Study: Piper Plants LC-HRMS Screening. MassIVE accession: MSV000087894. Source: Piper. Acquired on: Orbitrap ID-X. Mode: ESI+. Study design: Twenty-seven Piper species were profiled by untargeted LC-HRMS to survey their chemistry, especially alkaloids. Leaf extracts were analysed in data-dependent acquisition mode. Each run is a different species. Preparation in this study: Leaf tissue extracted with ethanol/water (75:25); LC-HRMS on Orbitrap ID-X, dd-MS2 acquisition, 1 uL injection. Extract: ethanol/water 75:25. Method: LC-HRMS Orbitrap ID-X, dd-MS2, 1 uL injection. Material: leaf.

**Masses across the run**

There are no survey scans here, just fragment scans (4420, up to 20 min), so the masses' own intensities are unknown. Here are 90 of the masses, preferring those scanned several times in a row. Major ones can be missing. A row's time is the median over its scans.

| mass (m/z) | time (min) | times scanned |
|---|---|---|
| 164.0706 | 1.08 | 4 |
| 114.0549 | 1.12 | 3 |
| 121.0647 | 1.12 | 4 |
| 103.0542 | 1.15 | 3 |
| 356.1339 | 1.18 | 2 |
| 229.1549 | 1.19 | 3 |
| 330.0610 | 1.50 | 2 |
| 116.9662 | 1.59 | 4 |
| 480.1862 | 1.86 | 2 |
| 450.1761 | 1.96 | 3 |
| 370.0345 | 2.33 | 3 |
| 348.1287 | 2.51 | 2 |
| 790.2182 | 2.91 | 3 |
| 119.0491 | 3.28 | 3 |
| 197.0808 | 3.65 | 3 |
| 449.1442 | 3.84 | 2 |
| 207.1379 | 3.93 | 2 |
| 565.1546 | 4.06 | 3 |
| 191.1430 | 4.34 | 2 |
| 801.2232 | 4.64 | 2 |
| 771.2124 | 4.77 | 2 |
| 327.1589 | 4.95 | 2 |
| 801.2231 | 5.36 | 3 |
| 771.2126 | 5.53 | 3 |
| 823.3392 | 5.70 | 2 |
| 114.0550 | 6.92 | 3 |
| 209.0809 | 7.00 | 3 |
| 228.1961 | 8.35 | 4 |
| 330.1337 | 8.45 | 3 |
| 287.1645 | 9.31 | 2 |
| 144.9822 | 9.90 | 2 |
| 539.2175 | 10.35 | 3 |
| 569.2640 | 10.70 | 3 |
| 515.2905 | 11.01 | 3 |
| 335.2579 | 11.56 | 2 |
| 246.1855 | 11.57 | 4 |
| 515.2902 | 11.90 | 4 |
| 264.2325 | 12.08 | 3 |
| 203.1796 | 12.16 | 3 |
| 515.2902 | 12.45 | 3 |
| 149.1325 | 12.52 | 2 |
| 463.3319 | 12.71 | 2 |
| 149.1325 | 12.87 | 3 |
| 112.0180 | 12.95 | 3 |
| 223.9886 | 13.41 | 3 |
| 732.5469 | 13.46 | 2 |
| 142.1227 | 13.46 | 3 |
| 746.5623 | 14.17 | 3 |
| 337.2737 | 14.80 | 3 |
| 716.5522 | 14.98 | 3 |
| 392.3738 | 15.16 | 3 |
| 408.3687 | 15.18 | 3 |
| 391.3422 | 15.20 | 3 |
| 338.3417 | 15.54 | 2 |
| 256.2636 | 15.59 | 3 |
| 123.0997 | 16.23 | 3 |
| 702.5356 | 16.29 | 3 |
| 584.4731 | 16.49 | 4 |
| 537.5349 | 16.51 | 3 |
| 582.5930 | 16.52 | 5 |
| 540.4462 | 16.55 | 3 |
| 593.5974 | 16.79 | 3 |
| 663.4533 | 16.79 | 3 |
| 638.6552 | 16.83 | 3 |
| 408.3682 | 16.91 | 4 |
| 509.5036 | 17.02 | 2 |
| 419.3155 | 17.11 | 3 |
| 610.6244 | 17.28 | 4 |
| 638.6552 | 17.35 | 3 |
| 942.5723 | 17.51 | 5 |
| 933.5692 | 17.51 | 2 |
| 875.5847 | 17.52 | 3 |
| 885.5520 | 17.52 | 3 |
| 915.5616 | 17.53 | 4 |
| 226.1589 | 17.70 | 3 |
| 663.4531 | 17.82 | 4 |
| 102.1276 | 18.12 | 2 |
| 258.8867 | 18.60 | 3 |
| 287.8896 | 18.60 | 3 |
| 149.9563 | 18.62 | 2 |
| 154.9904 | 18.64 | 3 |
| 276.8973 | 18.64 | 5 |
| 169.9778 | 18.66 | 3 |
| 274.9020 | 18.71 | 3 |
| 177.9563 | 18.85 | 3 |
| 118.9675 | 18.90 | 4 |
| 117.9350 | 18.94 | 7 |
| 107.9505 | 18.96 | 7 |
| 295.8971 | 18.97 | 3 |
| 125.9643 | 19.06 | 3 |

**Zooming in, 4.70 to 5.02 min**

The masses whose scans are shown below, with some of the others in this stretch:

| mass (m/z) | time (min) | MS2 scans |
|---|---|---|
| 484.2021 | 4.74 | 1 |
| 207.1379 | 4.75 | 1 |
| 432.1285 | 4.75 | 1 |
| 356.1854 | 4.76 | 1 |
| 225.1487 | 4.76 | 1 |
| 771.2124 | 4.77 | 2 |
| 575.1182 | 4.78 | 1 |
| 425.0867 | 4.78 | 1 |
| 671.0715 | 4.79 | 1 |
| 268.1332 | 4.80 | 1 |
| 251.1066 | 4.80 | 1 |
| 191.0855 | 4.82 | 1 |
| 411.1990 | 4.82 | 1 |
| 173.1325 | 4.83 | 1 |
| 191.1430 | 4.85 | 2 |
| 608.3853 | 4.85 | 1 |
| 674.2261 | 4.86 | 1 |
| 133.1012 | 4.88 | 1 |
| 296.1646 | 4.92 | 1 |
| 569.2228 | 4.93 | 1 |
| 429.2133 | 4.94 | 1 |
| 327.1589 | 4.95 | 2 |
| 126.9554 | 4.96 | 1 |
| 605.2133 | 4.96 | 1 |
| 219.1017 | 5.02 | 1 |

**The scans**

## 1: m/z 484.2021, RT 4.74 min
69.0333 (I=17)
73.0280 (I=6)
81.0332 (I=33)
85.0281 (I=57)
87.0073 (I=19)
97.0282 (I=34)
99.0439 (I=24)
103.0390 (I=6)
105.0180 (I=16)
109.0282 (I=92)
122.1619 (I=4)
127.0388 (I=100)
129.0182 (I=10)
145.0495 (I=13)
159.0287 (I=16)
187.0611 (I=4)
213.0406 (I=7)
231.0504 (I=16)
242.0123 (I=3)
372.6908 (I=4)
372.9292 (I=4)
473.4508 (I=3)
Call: C19H34NO13+; most likely C19H30O13 as [M+NH4]+. No structure assigned. Confidence 0.99.
Fragment ions:
- 69.0333 C4H5O+
- 73.0280 C3H5O2+
- 81.0332 C5H5O+
- 85.0281 C4H5O2+
- 87.0073 C3H3O3+
- 97.0282 C5H5O2+
- 99.0439 C5H7O2+
- 103.0390 C4H7O3+
- 105.0180 C3H5O4+
- 109.0282 C6H5O2+
- 127.0388 C6H7O3+
- 129.0182 C5H5O4+
- 145.0495 C6H9O4+
- 159.0287 C6H7O5+
- 231.0504 C9H11O7+

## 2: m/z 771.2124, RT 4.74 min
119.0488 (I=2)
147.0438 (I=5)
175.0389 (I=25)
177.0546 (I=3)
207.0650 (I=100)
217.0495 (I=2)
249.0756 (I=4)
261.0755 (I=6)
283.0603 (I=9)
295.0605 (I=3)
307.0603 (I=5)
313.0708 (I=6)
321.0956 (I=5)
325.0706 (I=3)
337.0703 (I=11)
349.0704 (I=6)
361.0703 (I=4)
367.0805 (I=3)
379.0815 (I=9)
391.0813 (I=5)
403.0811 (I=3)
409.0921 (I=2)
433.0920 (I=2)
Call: Ion formula C37H39O18+; adduct and structure open. Confidence 1.00. Class: Flavonoids.
Fragment ions:
- 147.0438 C9H7O2+
- 175.0389 C10H7O3+
- 207.0650 C11H11O4+
- 249.0756 C13H13O5+
- 261.0755 C14H13O5+
- 283.0603 C16H11O5+
- 307.0603 C18H11O5+
- 313.0708 C17H13O6+
- 321.0956 C16H17O7+
- 337.0703 C19H13O6+
- 349.0704 C20H13O6+
- 361.0703 C21H13O6+
- 379.0815 C21H15O7+
- 391.0813 C22H15O7+

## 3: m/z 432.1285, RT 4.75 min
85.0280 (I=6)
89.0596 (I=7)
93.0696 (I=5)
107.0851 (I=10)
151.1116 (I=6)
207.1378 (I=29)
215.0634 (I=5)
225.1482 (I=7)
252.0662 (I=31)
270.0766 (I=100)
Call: Tentative composition C21H22NO9+. Confidence 0.65.
Fragment ions:
- 85.0280 C4H5O2+
- 89.0596 C4H9O2+
- 93.0696 C7H9+
- 107.0851 C8H11+
- 151.1116 C10H15O+
- 270.0766 C15H12NO4+ loss of C6H10O5

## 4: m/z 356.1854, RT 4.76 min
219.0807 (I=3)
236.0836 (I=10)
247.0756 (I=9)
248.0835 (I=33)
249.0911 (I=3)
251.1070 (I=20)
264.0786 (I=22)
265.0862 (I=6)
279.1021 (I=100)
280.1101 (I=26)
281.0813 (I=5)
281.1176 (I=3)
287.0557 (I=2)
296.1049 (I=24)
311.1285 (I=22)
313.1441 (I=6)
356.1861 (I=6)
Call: C21H26NO4+; most likely C21H26NO4 as [M]+. No structure assigned. Confidence 0.96. Class: Aporphines.
Chance of each structure for C21H26NO4 [M]+:
- Xanthoplanine, COc1cc2c(cc1O)CC1c3c(cc(OC)c(OC)c3-2)CC[N+]1(C)C 21%
- Menisperine, COc1ccc2c(c1O)-c1c(OC)c(OC)cc3c1C(C2)[N+](C)(C)CC3 9%
- N-Methylcorydine, COc1cc2c3c(c1O)-c1c(ccc(OC)c1OC)CC3[N+](C)(C)CC2 9%
- COc1cc2c(cc1OC)-c1c(O)c(OC)cc3c1C(C2)[N+](C)(C)CC3 5%
- COc1cc2c(cc1O)-c1c(OC)c(OC)cc3c1C(C2)[N+](C)(C)CC3 3%
- not listed 53%
Fragment ions:
- 236.0836 C16H12O2+•
- 251.1070 C17H15O2+ loss of C4H11NO2
- 279.1021 C18H15O3+
- 296.1049 C18H16O4+•
- 311.1285 C19H19O4+ loss of C2H7N
- 313.1441 C19H21O4+ loss of C2H5N
- 356.1861 precursor

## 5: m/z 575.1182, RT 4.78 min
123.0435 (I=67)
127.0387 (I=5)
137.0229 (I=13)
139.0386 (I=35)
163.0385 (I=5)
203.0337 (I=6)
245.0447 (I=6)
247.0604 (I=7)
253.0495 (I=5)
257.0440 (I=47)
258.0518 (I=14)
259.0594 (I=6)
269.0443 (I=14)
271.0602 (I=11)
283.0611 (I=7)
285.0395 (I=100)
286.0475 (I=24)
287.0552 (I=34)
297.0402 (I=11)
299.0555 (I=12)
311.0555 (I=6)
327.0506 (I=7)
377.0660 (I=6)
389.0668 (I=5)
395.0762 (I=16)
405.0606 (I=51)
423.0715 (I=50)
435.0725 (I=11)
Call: C30H23O12+; most likely C30H22O12 as [M+H]+. No structure assigned. Confidence 0.71.
Fragment ions:
- 123.0435 C7H7O2+
- 127.0387 C6H7O3+
- 137.0229 C7H5O3+
- 139.0386 C7H7O3+
- 163.0385 C9H7O3+
- 203.0337 C11H7O4+
- 245.0447 C13H9O5+
- 247.0604 C13H11O5+
- 253.0495 C15H9O4+
- 257.0440 C14H9O5+
- 258.0518 C14H10O5+•
- 259.0594 C14H11O5+
- 269.0443 C15H9O5+
- 271.0602 C15H11O5+
- 285.0395 C15H9O6+
- 286.0475 C15H10O6+•
- 287.0552 C15H11O6+
- 299.0555 C16H11O6+
- 311.0555 C17H11O6+
- 327.0506 C17H11O7+
- 377.0660 C21H13O7+ loss of C9H10O5
- 395.0762 C21H15O8+ loss of C9H8O4
- 405.0606 C22H13O8+ loss of C8H10O4
- 423.0715 C22H15O9+ loss of C8H8O3

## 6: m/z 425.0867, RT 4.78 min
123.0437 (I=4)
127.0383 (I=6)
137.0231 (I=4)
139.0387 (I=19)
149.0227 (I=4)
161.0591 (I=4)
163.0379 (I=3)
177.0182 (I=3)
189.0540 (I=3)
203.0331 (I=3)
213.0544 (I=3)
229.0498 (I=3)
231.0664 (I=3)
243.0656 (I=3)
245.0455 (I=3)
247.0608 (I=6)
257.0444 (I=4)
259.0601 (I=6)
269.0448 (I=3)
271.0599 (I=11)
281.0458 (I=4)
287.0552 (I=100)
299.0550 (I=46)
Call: Ion formula C22H17O9+; adduct and structure open. Confidence 0.98.
Fragment ions:
- 123.0437 C7H7O2+
- 127.0383 C6H7O3+
- 139.0387 C7H7O3+
- 259.0601 C14H11O5+ loss of C8H6O4
- 271.0599 C15H11O5+ loss of C7H6O4
- 287.0552 C15H11O6+ loss of C7H6O3
- 299.0550 C16H11O6+ loss of C6H6O3

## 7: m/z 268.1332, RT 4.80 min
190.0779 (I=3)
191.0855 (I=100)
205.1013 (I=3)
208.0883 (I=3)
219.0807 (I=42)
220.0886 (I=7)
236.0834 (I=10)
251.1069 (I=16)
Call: Ion formula C17H18NO2+; adduct and structure open. Confidence 0.99. Class: Aporphines.
Fragment ions:
- 191.0855 C15H11+ loss of C2H7NO2
- 219.0807 C16H11O+
- 251.1069 C17H15O2+ loss of NH3

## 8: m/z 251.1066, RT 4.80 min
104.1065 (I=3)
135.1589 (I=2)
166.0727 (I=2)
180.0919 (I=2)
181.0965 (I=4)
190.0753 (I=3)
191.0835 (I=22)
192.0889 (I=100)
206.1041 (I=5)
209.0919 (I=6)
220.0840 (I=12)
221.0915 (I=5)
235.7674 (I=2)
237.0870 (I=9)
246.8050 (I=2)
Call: Ion formula C17H15O2+; adduct and structure open. This scan alone may not settle the call. Some main peaks are unassigned, so the spectrum may be mixed.

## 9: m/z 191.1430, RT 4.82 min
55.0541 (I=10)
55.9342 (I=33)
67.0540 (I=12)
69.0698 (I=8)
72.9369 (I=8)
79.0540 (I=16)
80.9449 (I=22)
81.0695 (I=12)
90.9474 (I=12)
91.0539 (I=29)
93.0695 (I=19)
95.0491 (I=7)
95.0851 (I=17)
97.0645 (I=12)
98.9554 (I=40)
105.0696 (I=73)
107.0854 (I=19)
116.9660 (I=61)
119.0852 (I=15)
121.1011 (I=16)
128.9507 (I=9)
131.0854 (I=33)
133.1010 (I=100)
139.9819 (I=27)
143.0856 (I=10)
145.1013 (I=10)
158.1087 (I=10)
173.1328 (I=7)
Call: Ion formula C13H19O+; adduct and structure open. Confidence 1.00.
Chance of each structure for C13H18O [M+H]+:
- 4-[(E)-but-2-enylidene]-3,5,5-trimethylcyclohex-2-en-1-one, CC=CC=C1C(C)=CC(=O)CC1(C)C 46%
- 4-(2,4,4-trimethylcyclohexa-1,5-dien-1-yl)but-3-en-2-one, CC(=O)C=CC1=C(C)CC(C)(C)C=C1 13%
- 4-(2,6,6-Trimethylcyclohexa-1,3-dienyl)but-3-en-2-one, CC(=O)C=CC1=C(C)C=CCC1(C)C 5%
- not listed 36%
Fragment ions:
- 55.0541 C4H7+ loss of C9H12O
- 67.0540 C5H7+ loss of C8H12O
- 69.0698 C5H9+ loss of C8H10O
- 79.0540 C6H7+ loss of C7H12O
- 81.0695 C6H9+ loss of C7H10O
- 91.0539 C7H7+ loss of C6H12O
- 93.0695 C7H9+ loss of C6H10O
- 95.0491 C6H7O+ loss of C7H12
- 95.0851 C7H11+ loss of C6H8O
- 97.0645 C6H9O+ loss of C7H10
- 105.0696 C8H9+ loss of C5H10O
- 107.0854 C8H11+ loss of C5H8O
- 119.0852 C9H11+ loss of C4H8O
- 121.1011 C9H13+ loss of C4H6O
- 131.0854 C10H11+ loss of C3H8O
- 133.1010 C10H13+ loss of C3H6O
- 143.0856 C11H11+
- 145.1013 C11H13+ loss of C2H6O
- 158.1087 C12H14+•
- 173.1328 C13H17+ loss of H2O

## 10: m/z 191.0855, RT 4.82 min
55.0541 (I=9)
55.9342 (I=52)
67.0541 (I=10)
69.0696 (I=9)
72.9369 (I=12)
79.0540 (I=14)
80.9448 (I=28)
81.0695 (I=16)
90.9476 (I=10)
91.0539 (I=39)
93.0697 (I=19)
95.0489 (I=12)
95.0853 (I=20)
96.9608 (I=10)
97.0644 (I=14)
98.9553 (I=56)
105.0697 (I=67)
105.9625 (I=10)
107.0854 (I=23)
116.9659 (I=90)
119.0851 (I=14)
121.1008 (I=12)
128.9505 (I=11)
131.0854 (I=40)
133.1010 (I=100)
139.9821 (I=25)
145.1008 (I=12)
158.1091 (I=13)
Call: By mass alone: 97.0644 C6H9O+, 95.0853 C7H11+, 81.0695 C6H9+, 69.0696 C5H9+, 67.0541 C5H7+, 55.0541 C4H7+. No confident formula. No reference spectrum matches.

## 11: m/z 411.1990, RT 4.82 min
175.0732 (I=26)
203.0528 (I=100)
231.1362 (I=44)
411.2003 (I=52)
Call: Tentative composition C19H32NaO8+. Confidence 0.88.
Chance of each structure for C19H32O8 [M+Na]+:
- Rehmaionoside C, CC(=O)C=CC1(O)C(C)(C)CCCC1(C)OC1OC(CO)C(O)C(O)C1O 13%
- CC(=O)CCC1=C(C)C(OC2OC(CO)C(O)C(O)C2O)C(O)CC1(C)C 6%
- Icariside B8, CC(=O)CCC1=C(C)C(O)C(OC2OC(CO)C(O)C(O)C2O)CC1(C)C 3%
- not listed 78%
Fragment ions:
- 175.0732 C9H12NaO2+
- 203.0528 C6H12NaO6+
- 411.2003 precursor

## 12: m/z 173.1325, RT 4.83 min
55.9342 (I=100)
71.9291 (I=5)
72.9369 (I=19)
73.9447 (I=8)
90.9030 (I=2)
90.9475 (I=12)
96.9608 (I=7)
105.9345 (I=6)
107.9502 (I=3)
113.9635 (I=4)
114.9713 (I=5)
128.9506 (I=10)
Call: Likely inorganic or metal-containing ion. Confidence 0.80.

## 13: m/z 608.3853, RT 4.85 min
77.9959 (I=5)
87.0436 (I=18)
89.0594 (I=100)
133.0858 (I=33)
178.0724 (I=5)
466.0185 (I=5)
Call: HO-PEG13-OH, OCCOCCOCCOCCOCCOCCOCCOCCOCCOCCOCCOCCOCCO; C26H54O14, [M+NH4]+. No standard was run. Confidence 0.95. Class: Organooxygen compounds.
Chance of each structure for C26H54O14 [M+NH4]+:
- HO-PEG13-OH, OCCOCCOCCOCCOCCOCCOCCOCCOCCOCCOCCOCCOCCO 95%
- not listed 5%
Fragment ions:
- 87.0436 C4H7O2+
- 89.0594 C4H9O2+ (*CCOCCO)
- 133.0858 C6H13O3+ (*CCOCCOCCO)

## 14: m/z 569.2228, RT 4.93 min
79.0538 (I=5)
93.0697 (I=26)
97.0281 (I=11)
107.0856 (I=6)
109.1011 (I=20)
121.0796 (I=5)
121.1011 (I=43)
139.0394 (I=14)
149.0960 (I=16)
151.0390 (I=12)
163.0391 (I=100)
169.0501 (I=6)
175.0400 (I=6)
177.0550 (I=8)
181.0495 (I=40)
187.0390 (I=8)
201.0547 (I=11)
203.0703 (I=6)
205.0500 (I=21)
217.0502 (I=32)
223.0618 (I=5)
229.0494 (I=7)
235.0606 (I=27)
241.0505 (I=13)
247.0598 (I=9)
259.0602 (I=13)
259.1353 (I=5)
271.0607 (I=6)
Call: Ion formula C27H37O13+; adduct and structure open. Confidence 0.99.
Fragment ions:
- 79.0538 C6H7+
- 93.0697 C7H9+
- 97.0281 C5H5O2+
- 107.0856 C8H11+
- 109.1011 C8H13+
- 121.1011 C9H13+
- 139.0394 C7H7O3+
- 149.0960 C10H13O+
- 151.0390 C8H7O3+
- 163.0391 C9H7O3+
- 169.0501 C8H9O4+
- 177.0550 C10H9O3+
- 181.0495 C9H9O4+
- 187.0390 C11H7O3+
- 201.0547 C12H9O3+
- 203.0703 C12H11O3+
- 205.0500 C11H9O4+
- 229.0494 C13H9O4+
- 235.0606 C12H11O5+
- 247.0598 C13H11O5+
- 259.0602 C14H11O5+
- 271.0607 C15H11O5+

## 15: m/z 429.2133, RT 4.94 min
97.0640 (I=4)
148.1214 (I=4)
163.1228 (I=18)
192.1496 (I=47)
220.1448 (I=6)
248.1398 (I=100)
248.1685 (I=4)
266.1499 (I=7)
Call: Tentative formulas, best first: C22H29N4O5+, score 0.66; C19H31N6NaO2P+, score 0.14. Top candidate: [M+H]+ of C22H28N4O5. Assuming C22H29N4O5+: assigned product ions: 266.1499 C13H20N3O3+, 220.1448 C12H18N3O+, 192.1496 C11H18N3+, 163.1228 C10H15N2+, 97.0640 C6H9O+. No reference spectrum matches.

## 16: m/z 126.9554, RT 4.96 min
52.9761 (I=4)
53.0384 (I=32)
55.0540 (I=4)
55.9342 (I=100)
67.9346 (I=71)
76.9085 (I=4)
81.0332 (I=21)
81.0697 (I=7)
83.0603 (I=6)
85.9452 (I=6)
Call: No confident formula. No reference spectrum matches.

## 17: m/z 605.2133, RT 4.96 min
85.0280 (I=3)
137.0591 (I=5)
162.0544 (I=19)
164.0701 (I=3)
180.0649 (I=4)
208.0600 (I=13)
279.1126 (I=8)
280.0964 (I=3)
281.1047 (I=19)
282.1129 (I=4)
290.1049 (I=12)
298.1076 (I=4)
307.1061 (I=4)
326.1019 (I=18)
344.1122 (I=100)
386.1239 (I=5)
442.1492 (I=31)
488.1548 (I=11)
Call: Tentative formulas, best first: C32H33N2O10+, score 0.20. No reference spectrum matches.

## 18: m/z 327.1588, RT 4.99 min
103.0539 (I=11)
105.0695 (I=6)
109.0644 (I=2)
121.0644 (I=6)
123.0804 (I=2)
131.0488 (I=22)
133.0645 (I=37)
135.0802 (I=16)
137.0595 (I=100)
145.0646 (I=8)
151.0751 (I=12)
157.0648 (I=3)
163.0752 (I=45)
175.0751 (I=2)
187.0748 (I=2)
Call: Ion formula C20H23O4+; adduct and structure open. Confidence 1.00.
Fragment ions:
- 103.0539 C8H7+
- 105.0695 C8H9+
- 121.0644 C8H9O+
- 131.0488 C9H7O+ loss of C11H16O3
- 133.0645 C9H9O+ loss of C11H14O3
- 135.0802 C9H11O+ loss of C11H12O3
- 137.0595 C8H9O2+ loss of C12H14O2
- 145.0646 C10H9O+ loss of C10H14O3
- 151.0751 C9H11O2+ loss of C11H12O2
- 163.0752 C10H11O2+ loss of C10H12O2

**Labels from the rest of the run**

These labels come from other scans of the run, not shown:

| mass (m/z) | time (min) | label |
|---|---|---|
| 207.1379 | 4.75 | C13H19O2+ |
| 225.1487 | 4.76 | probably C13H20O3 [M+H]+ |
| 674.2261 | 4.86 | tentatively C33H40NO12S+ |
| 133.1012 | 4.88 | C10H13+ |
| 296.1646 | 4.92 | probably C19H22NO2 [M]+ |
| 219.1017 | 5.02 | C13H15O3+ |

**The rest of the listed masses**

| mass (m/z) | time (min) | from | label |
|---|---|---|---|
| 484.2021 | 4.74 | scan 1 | probably C19H30O13 [M+NH4]+ |
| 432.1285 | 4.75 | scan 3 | tentatively C21H22NO9+ |
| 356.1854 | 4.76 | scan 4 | probably C21H26NO4 [M]+ |
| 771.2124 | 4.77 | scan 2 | C37H39O18+ |
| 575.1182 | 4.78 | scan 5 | probably C30H22O12 [M+H]+ |
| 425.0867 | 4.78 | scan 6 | C22H17O9+ |
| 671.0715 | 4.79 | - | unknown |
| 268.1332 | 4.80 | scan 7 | C17H18NO2+ |
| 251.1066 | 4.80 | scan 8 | probably C17H15O2+ (the spectrum may be mixed) |
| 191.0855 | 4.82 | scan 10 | unknown |
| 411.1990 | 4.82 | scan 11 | tentatively C19H32NaO8+ |
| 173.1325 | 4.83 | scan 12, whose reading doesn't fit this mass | unknown |
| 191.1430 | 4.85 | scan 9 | C13H19O+ |
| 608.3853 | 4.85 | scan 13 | HO-PEG13-OH, C26H54O14 [M+NH4]+, usually a lab contaminant |
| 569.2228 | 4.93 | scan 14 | C27H37O13+ |
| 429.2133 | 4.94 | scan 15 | unknown |
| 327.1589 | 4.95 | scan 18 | C20H23O4+ |
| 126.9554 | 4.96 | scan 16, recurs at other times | unknown (perhaps background, or a peak's tail) |
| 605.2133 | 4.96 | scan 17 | unknown |